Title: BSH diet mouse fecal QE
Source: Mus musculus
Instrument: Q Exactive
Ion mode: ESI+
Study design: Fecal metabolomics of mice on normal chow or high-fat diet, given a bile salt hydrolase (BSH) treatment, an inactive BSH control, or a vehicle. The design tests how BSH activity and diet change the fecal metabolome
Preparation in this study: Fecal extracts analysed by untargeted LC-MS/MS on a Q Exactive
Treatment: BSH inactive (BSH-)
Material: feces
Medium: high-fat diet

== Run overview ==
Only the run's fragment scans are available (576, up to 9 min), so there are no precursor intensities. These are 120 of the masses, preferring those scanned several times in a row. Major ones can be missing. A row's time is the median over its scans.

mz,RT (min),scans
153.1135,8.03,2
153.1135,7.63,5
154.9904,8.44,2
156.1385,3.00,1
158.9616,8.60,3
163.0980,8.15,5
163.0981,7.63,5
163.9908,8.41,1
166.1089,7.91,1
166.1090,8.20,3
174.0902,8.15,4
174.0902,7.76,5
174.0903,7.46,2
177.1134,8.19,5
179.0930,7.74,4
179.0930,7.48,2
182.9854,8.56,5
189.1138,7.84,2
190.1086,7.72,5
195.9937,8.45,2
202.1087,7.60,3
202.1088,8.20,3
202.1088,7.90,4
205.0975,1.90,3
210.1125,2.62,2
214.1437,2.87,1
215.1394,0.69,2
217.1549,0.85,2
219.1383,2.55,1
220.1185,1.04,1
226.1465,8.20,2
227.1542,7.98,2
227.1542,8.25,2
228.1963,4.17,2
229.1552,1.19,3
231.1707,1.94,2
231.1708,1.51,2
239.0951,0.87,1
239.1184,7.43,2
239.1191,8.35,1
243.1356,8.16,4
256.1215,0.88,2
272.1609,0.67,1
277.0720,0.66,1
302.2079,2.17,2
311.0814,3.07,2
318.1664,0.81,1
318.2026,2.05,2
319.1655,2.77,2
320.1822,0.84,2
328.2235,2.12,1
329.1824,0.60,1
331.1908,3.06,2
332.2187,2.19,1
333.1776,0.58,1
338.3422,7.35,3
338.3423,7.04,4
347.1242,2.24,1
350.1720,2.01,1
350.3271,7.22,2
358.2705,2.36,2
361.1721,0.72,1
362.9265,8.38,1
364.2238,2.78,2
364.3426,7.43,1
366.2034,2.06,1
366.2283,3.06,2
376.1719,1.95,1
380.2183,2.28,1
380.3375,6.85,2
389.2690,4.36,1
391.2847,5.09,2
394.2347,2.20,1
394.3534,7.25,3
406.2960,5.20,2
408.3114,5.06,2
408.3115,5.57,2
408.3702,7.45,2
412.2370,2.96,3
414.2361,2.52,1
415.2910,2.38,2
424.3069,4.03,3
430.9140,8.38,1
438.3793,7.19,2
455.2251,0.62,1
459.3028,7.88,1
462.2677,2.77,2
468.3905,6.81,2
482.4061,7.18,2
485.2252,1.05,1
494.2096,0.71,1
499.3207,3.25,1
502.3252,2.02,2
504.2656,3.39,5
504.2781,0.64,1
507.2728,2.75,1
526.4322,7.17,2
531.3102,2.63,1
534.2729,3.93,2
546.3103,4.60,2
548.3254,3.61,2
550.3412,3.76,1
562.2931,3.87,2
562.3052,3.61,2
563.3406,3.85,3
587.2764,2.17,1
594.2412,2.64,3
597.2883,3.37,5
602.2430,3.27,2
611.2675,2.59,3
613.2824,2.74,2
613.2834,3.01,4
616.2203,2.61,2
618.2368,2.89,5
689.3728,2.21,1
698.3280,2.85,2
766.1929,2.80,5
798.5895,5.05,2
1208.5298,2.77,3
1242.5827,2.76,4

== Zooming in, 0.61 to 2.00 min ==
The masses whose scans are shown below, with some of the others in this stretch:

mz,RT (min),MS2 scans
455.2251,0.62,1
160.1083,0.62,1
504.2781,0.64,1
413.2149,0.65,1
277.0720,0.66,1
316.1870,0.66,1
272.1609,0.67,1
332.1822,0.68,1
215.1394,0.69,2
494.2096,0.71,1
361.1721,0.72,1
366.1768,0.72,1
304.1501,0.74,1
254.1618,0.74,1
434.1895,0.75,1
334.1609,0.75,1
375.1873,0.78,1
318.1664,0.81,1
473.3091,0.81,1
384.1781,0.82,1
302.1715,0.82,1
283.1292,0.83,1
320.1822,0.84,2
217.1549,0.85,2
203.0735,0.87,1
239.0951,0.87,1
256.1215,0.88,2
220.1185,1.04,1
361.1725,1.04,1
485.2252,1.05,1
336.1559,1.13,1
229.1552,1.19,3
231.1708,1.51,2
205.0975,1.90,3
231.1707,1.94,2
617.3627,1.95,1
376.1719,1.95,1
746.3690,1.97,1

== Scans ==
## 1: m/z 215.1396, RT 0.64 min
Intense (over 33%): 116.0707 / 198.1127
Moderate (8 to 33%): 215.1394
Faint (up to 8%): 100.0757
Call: C10H19N2O3+; most likely C10H18N2O3 as [M+H]+. No structure assigned. Class: Carboxylic acids and derivatives.
Fragment ions: 116.0707: C5H10NO2+ loss of C5H9NO; 198.1127: C10H16NO3+ loss of NH3; 215.1394: C10H19N2O3+ (precursor)

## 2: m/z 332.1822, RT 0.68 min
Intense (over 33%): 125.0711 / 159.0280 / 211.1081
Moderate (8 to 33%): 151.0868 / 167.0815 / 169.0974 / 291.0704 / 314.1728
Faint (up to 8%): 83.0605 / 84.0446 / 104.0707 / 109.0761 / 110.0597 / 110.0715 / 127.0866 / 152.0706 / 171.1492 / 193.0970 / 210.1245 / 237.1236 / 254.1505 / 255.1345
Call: C14H26N3O6+; most likely C14H25N3O6 as [M+H]+. No structure assigned.
Fragment ions: 83.0605: C4H7N2+; 84.0446: C4H6NO+; 104.0707: C4H10NO2+; 109.0761: C6H9N2+; 110.0597: C6H8NO+; 125.0711: C6H9N2O+; 127.0866: C6H11N2O+; 151.0868: C8H11N2O+; 152.0706: C8H10NO2+; 159.0280: C4H5N3O4+•; 167.0815: C8H11N2O2+; 169.0974: C8H13N2O2+; 211.1081: C10H15N2O3+; 314.1728: C14H24N3O5+ loss of H2O

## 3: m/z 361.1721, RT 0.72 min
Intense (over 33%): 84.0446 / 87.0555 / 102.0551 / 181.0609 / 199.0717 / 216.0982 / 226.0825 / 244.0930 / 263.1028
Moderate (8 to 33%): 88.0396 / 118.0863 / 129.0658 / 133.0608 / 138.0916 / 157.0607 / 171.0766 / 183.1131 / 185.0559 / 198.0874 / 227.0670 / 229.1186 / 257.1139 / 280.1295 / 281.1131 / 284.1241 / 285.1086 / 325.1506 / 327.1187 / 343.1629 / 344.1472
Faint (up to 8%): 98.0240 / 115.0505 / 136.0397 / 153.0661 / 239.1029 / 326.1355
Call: [M+H]+ of C14H24N4O7; a weak lead is Asn-Glu-Val, CC(C)C(NC(=O)C(CCC(=O)O)NC(=O)C(N)CC(N)=O)C(=O)O or something close to it.
Fragment ions: 84.0446: C4H6NO+; 87.0555: C3H7N2O+; 88.0396: C3H6NO2+; 98.0240: C4H4NO2+; 102.0551: C4H8NO2+; 115.0505: C4H7N2O2+; 118.0863: C5H12NO2+; 129.0658: C5H9N2O2+; 133.0608: C4H9N2O3+; 136.0397: C7H6NO2+; 138.0916: C8H12NO+; 153.0661: C7H9N2O2+; 157.0607: C6H9N2O3+; 171.0766: C7H11N2O3+; 181.0609: C8H9N2O3+; 183.1131: C9H15N2O2+; 185.0559: C7H9N2O4+; 198.0874: C8H12N3O3+; 199.0717: C8H11N2O4+; 216.0982: C8H14N3O4+; 226.0825: C9H12N3O4+; 227.0670: C9H11N2O5+; 229.1186: C10H17N2O4+; 239.1029: C11H15N2O4+; 244.0930: C9H14N3O5+; 257.1139: C11H17N2O5+; 263.1028: C13H15N2O4+; 280.1295: C13H18N3O4+; 281.1131: C13H17N2O5+; 284.1241: C12H18N3O5+ loss of C2H7NO2; 285.1086: C12H17N2O6+ loss of C2H8N2O; 325.1506: C14H21N4O5+ loss of 2 H2O; 326.1355: C14H20N3O6+ loss of H2O + NH3; 343.1629: C14H23N4O6+ loss of H2O

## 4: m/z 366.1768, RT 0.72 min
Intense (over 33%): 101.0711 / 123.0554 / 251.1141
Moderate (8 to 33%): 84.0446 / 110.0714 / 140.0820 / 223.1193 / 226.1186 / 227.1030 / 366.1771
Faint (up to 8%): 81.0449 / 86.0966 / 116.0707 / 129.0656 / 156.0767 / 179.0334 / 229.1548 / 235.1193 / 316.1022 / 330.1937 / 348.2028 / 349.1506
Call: Tentative composition C16H24N5O5+.
Ranked candidates for C16H23N5O5 [M+H]+: 19% NC(=O)CCC(NC(=O)CCc1cnc[nH]1)C(=O)N1CCCC1C(=O)O (in silico); 81% not listed
Fragment ions: 81.0449: C4H5N2+; 84.0446: C4H6NO+; 101.0711: C4H9N2O+; 110.0714: C5H8N3+; 116.0707: C5H10NO2+; 123.0554: C6H7N2O+; 129.0656: C5H9N2O2+; 140.0820: C6H10N3O+; 223.1193: C10H15N4O2+; 226.1186: C10H16N3O3+; 227.1030: C10H15N2O4+; 229.1548: C11H21N2O3+; 235.1193: C11H15N4O2+; 251.1141: C11H15N4O3+; 366.1771: C16H24N5O5+ (precursor)

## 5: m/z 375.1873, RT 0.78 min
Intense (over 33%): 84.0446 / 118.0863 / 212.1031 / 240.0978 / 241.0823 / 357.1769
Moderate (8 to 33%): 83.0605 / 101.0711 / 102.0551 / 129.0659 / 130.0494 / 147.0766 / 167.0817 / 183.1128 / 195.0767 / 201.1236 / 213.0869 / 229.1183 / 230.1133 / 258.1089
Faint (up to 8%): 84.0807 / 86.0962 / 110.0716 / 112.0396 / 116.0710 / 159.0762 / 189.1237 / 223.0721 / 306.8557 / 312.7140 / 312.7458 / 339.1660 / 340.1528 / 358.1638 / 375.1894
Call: [M+H]+ of C15H26N4O7; a weak lead is Gln-Glu-Val, CC(C)C(NC(=O)C(CCC(=O)O)NC(=O)C(N)CCC(N)=O)C(=O)O or something close to it.
Ranked candidates for C15H26N4O7 [M+H]+: 35% Gln-Glu-Val, CC(C)C(NC(=O)C(CCC(=O)O)NC(=O)C(N)CCC(N)=O)C(=O)O; 9% Glu-Gln-Val, CC(C)C(NC(=O)C(CCC(N)=O)NC(=O)C(N)CCC(=O)O)C(=O)O; 56% not listed
Fragment ions: 83.0605: C4H7N2+; 84.0446: C4H6NO+; 86.0962: C5H12N+; 101.0711: C4H9N2O+; 102.0551: C4H8NO2+; 118.0863: C5H12NO2+; 129.0659: C5H9N2O2+; 130.0494: C5H8NO3+; 147.0766: C5H11N2O3+; 167.0817: C8H11N2O2+; 183.1128: C9H15N2O2+; 189.1237: C8H17N2O3+; 195.0767: C9H11N2O3+; 201.1236: C9H17N2O3+; 212.1031: C9H14N3O3+; 213.0869: C9H13N2O4+; 229.1183: C10H17N2O4+; 230.1133: C9H16N3O4+; 240.0978: C10H14N3O4+; 241.0823: C10H13N2O5+; 258.1089: C10H16N3O5+; 339.1660: C15H23N4O5+ loss of 2 H2O; 357.1769: C15H25N4O6+ loss of H2O; 375.1894: C15H27N4O7+ (precursor)

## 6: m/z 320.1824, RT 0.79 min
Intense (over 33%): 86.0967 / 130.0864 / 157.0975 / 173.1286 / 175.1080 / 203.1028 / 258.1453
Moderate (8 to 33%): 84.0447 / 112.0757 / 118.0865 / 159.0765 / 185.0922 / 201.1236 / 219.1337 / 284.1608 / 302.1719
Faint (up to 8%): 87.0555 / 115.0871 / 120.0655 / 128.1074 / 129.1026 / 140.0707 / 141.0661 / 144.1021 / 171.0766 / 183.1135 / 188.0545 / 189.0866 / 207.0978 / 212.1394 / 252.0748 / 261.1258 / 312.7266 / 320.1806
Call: [M+H]+ of C13H25N3O6; a weak lead is Thr-Thr-Val, CC(C)C(NC(=O)C(NC(=O)C(N)C(C)O)C(C)O)C(=O)O or something close to it.
Fragment ions: 84.0447: C4H6NO+; 86.0967: C5H12N+; 87.0555: C3H7N2O+; 112.0757: C6H10NO+; 118.0865: C5H12NO2+; 120.0655: C4H10NO3+; 128.1074: C7H14NO+; 129.1026: C6H13N2O+; 130.0864: C6H12NO2+; 140.0707: C7H10NO2+; 141.0661: C6H9N2O2+; 144.1021: C7H14NO2+; 157.0975: C7H13N2O2+; 159.0765: C6H11N2O3+; 171.0766: C7H11N2O3+; 173.1286: C8H17N2O2+; 175.1080: C7H15N2O3+; 183.1135: C9H15N2O2+; 185.0922: C8H13N2O3+; 189.0866: C7H13N2O4+; 201.1236: C9H17N2O3+; 203.1028: C8H15N2O4+; 207.0978: C7H15N2O5+; 212.1394: C10H18N3O2+; 219.1337: C9H19N2O4+; 258.1453: C11H20N3O4+ loss of C2H6O2; 284.1608: C13H22N3O4+ loss of 2 H2O; 302.1719: C13H24N3O5+ loss of H2O; 320.1806: C13H26N3O6+ (precursor)

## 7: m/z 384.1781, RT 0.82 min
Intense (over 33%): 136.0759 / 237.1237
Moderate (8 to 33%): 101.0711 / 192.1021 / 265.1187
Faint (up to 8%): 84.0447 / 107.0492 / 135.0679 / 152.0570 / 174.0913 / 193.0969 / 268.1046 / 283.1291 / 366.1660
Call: Fragments with one fitting formula: 136.0759 C8H10NO+, 101.0711 C4H9N2O+. Commonly read as 136.0759 (tyrosine immonium), though other structures fit. Tentative formulas, best first: C17H26N3O7+ 0.19.

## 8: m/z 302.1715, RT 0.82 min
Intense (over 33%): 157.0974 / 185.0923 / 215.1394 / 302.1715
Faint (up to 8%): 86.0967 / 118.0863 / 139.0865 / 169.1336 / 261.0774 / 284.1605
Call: [M+H]+ of C13H23N3O5; a weak lead is Ser-Pro-Val, CC(C)C(NC(=O)C1CCCN1C(=O)C(N)CO)C(=O)O or something close to it. Class: Carboxylic acids and derivatives.
Fragment ions: 118.0863: C5H12NO2+; 157.0974: C7H13N2O2+; 185.0923: C8H13N2O3+; 215.1394: C10H19N2O3+ loss of C3H5NO2; 302.1715: C13H24N3O5+ (precursor)

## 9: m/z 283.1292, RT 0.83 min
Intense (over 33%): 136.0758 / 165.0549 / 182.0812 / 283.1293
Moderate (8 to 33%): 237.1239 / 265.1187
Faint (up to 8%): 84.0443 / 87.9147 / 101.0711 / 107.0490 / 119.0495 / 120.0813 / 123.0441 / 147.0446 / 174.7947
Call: [M+H]+ of C13H18N2O5; a weak lead is Thr-Tyr, CC(O)C(N)C(=O)NC(Cc1ccc(O)cc1)C(=O)O or something close to it. Class: Carboxylic acids and derivatives.
Fragment ions: 101.0711: C4H9N2O+; 119.0495: C8H7O+; 123.0441: C7H7O2+; 136.0758: C8H10NO+; 147.0446: C9H7O2+; 165.0549: C9H9O3+; 182.0812: C9H12NO3+; 237.1239: C12H17N2O3+ loss of CH2O2; 265.1187: C13H17N2O4+ loss of H2O; 283.1293: C13H19N2O5+ (precursor)

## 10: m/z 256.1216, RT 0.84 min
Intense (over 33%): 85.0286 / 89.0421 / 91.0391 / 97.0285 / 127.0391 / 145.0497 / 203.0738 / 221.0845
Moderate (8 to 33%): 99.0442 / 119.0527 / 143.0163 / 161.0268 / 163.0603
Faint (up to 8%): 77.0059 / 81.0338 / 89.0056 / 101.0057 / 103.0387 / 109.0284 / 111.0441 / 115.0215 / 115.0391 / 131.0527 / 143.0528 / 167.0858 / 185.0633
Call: [M+NH4]+ of C9H18O5S; best candidate, uncertain: IPTG, CC(C)SC1OC(CO)C(O)C(O)C1O. Class: Organooxygen compounds.
Ranked candidates for C9H18O5S [M+NH4]+: 59% IPTG, CC(C)SC1OC(CO)C(O)C(O)C1O; 11% 2-(hydroxymethyl)-6-propylsulfanyloxane-3,4,5-triol, CCCSC1OC(CO)C(O)C(O)C1O; 4% CC(C)SC1OC(C(O)CO)C(O)C1O; 3% CCCSC1OC(C(O)CO)C(O)C1O; 23% not listed
Fragment ions: 77.0059: C2H5OS+; 85.0286: C4H5O2+; 89.0421: C4H9S+; 91.0391: C3H7O3+; 97.0285: C5H5O2+; 99.0442: C5H7O2+; 109.0284: C6H5O2+; 111.0441: C6H7O2+; 115.0391: C5H7O3+; 119.0527: C5H11OS+; 127.0391: C6H7O3+; 131.0527: C6H11OS+; 143.0163: C6H7O2S+; 143.0528: C7H11OS+; 145.0497: C6H9O4+; 161.0268: C6H9O3S+; 163.0603: C6H11O5+; 203.0738: C9H15O3S+ loss of 2 H2O + NH3; 221.0845: C9H17O4S+ loss of H2O + NH3

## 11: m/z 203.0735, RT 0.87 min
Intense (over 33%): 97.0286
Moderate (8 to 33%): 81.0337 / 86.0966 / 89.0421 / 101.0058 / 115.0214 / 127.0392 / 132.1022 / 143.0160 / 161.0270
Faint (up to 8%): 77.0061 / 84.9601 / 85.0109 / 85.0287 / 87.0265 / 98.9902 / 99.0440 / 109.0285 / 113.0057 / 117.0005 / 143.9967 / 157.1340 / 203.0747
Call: Comes out with scan 10, and the two masses fit one molecule, C9H18O5S, as [M+NH4]+ there and [M+H-2H2O]+ here. Going by this scan only: Mass differences fit C3H6 to 161.0270. Fragments with one fitting formula: 127.0392 C6H7O3+, 97.0286 C5H5O2+, 85.0287 C4H5O2+, 81.0337 C5H5O+.

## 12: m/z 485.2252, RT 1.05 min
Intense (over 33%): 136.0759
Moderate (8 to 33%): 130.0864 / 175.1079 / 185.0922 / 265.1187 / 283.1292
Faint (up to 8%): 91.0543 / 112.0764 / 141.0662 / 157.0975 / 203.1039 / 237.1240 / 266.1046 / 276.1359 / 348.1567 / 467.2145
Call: C21H33N4O9+; most likely C21H32N4O9 as [M+H]+. No structure assigned.
Fragment ions: 130.0864: C6H12NO2+; 136.0759: C8H10NO+; 157.0975: C7H13N2O2+; 175.1079: C7H15N2O3+; 185.0922: C8H13N2O3+; 203.1039: C8H15N2O4+; 237.1240: C12H17N2O3+; 265.1187: C13H17N2O4+; 283.1292: C13H19N2O5+; 348.1567: C17H22N3O5+

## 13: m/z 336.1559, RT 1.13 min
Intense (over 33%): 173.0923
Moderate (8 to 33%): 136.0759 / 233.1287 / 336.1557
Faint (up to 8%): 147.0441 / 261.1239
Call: Likely Tyr-Pro-Gly, NC(Cc1ccc(O)cc1)C(=O)N1CCCC1C(=O)NCC(=O)O or a close isomer (C16H21N3O5, [M+H]+). Class: Carboxylic acids and derivatives.
Fragment ions: 136.0759: C8H10NO+; 173.0923: C7H13N2O3+; 233.1287: C13H17N2O2+; 261.1239: C14H17N2O3+ loss of C2H5NO2; 336.1557: C16H22N3O5+ (precursor)

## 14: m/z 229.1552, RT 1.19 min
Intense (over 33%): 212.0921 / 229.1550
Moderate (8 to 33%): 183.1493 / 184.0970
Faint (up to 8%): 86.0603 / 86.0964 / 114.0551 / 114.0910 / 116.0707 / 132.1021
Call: C11H21N2O3+; most likely C11H20N2O3 as [M+H]+. No structure assigned.

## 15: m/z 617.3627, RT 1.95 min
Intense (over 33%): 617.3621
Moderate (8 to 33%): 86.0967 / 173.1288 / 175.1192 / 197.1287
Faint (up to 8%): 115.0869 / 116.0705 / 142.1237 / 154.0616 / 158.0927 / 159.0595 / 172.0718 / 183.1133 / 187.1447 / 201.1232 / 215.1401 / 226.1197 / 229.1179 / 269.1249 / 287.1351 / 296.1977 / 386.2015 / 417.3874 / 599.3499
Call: Fragments with one fitting formula: 173.1288 C8H17N2O2+, 172.0718 C6H10N3O3+, 158.0927 C6H12N3O2+, 154.0616 C6H8N3O2+, 116.0705 C5H10NO2+, 115.0869 C5H11N2O+, 86.0967 C5H12N+. Commonly read as 86.0967 (leucine or isoleucine immonium), though other structures fit.

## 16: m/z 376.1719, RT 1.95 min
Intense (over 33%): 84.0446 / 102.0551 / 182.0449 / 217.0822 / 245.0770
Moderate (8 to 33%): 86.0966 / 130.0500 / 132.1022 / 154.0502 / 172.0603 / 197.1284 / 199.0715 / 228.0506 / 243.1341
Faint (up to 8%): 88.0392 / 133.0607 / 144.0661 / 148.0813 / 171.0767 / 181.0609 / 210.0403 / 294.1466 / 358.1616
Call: C15H26N3O8+; most likely C15H25N3O8 as [M+H]+. No structure assigned.
Ranked candidates for C15H25N3O8 [M+H]+: 9% Asp-Glu-Ile, CCC(C)C(NC(=O)C(CCC(=O)O)NC(=O)C(N)CC(=O)O)C(=O)O; 8% Asp-Glu-Leu, CC(C)CC(NC(=O)C(CCC(=O)O)NC(=O)C(N)CC(=O)O)C(=O)O; 83% not listed
Fragment ions: 84.0446: C4H6NO+; 86.0966: C5H12N+; 88.0392: C3H6NO2+; 102.0551: C4H8NO2+; 130.0500: C5H8NO3+; 132.1022: C6H14NO2+; 133.0607: C4H9N2O3+; 144.0661: C6H10NO3+; 154.0502: C7H8NO3+; 171.0767: C7H11N2O3+; 172.0603: C7H10NO4+; 181.0609: C8H9N2O3+; 182.0449: C8H8NO4+; 197.1284: C10H17N2O2+; 199.0715: C8H11N2O4+; 217.0822: C8H13N2O5+; 228.0506: C9H10NO6+; 243.1341: C11H19N2O4+; 245.0770: C9H13N2O6+

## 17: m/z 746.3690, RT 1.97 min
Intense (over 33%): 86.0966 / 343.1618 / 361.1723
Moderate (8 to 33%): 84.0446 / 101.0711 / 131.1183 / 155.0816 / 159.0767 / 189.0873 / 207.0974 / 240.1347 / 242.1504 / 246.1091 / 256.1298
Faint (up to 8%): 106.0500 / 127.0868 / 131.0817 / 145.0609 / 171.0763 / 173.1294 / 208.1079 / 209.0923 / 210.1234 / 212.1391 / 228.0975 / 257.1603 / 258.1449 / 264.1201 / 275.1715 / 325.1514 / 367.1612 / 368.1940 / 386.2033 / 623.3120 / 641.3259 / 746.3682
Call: Fragments with one fitting formula: 159.0767 C6H11N2O3+, 155.0816 C7H11N2O2+, 131.1183 C6H15N2O+, 131.0817 C5H11N2O2+, 101.0711 C4H9N2O+, 86.0966 C5H12N+, 84.0446 C4H6NO+. Commonly read as 86.0966 (leucine or isoleucine immonium), though other structures fit.

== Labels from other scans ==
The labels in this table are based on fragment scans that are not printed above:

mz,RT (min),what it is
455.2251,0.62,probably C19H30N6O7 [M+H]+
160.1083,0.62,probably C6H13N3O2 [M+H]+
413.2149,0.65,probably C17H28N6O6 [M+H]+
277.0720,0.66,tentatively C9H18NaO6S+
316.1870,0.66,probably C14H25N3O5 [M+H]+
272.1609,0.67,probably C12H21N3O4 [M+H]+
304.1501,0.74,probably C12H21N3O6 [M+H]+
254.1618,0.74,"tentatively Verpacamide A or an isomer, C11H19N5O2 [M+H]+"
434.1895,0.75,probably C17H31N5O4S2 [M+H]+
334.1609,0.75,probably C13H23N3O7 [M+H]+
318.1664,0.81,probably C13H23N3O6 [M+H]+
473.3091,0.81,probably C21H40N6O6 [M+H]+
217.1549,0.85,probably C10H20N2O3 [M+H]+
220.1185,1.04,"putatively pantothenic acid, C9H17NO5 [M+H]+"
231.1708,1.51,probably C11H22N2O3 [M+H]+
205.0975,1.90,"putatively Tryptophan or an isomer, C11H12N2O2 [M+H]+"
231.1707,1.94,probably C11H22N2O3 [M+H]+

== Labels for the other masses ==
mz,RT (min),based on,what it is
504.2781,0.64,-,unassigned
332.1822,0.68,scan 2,probably C14H25N3O6 [M+H]+
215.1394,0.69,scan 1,probably C10H18N2O3 [M+H]+
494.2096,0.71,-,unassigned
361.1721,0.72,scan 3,"tentatively Asn-Glu-Val or an isomer, C14H24N4O7 [M+H]+"
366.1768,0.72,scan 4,tentatively C16H24N5O5+
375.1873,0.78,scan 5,"tentatively Gln-Glu-Val or an isomer, C15H26N4O7 [M+H]+"
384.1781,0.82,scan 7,unassigned
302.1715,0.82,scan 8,"tentatively Ser-Pro-Val or an isomer, C13H23N3O5 [M+H]+"
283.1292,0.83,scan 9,"tentatively Thr-Tyr or an isomer, C13H18N2O5 [M+H]+"
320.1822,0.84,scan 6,"tentatively Thr-Thr-Val or an isomer, C13H25N3O6 [M+H]+"
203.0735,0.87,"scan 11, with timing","probably [M+H-2H2O]+ of the molecule that gives 256.1215 (tentatively IPTG), usually a lab contaminant"
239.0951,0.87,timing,"probably [M+H]+ of the molecule that gives 256.1215 (tentatively IPTG), usually a lab contaminant"
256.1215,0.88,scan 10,"tentatively IPTG, C9H18O5S [M+NH4]+, usually a lab contaminant"
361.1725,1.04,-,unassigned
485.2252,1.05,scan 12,probably C21H32N4O9 [M+H]+
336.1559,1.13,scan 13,"likely Tyr-Pro-Gly or an isomer, C16H21N3O5 [M+H]+"
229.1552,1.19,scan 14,probably C11H20N2O3 [M+H]+
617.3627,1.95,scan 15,unassigned
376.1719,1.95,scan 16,probably C15H25N3O8 [M+H]+
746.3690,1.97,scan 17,unassigned

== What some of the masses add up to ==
- At 0.88 min, 3 masses probably come from one molecule, tentatively IPTG (C9H18O5S), usually a lab contaminant: 256.1215 [M+NH4]+, 239.0951 [M+H]+ and 203.0735 [M+H-2H2O]+.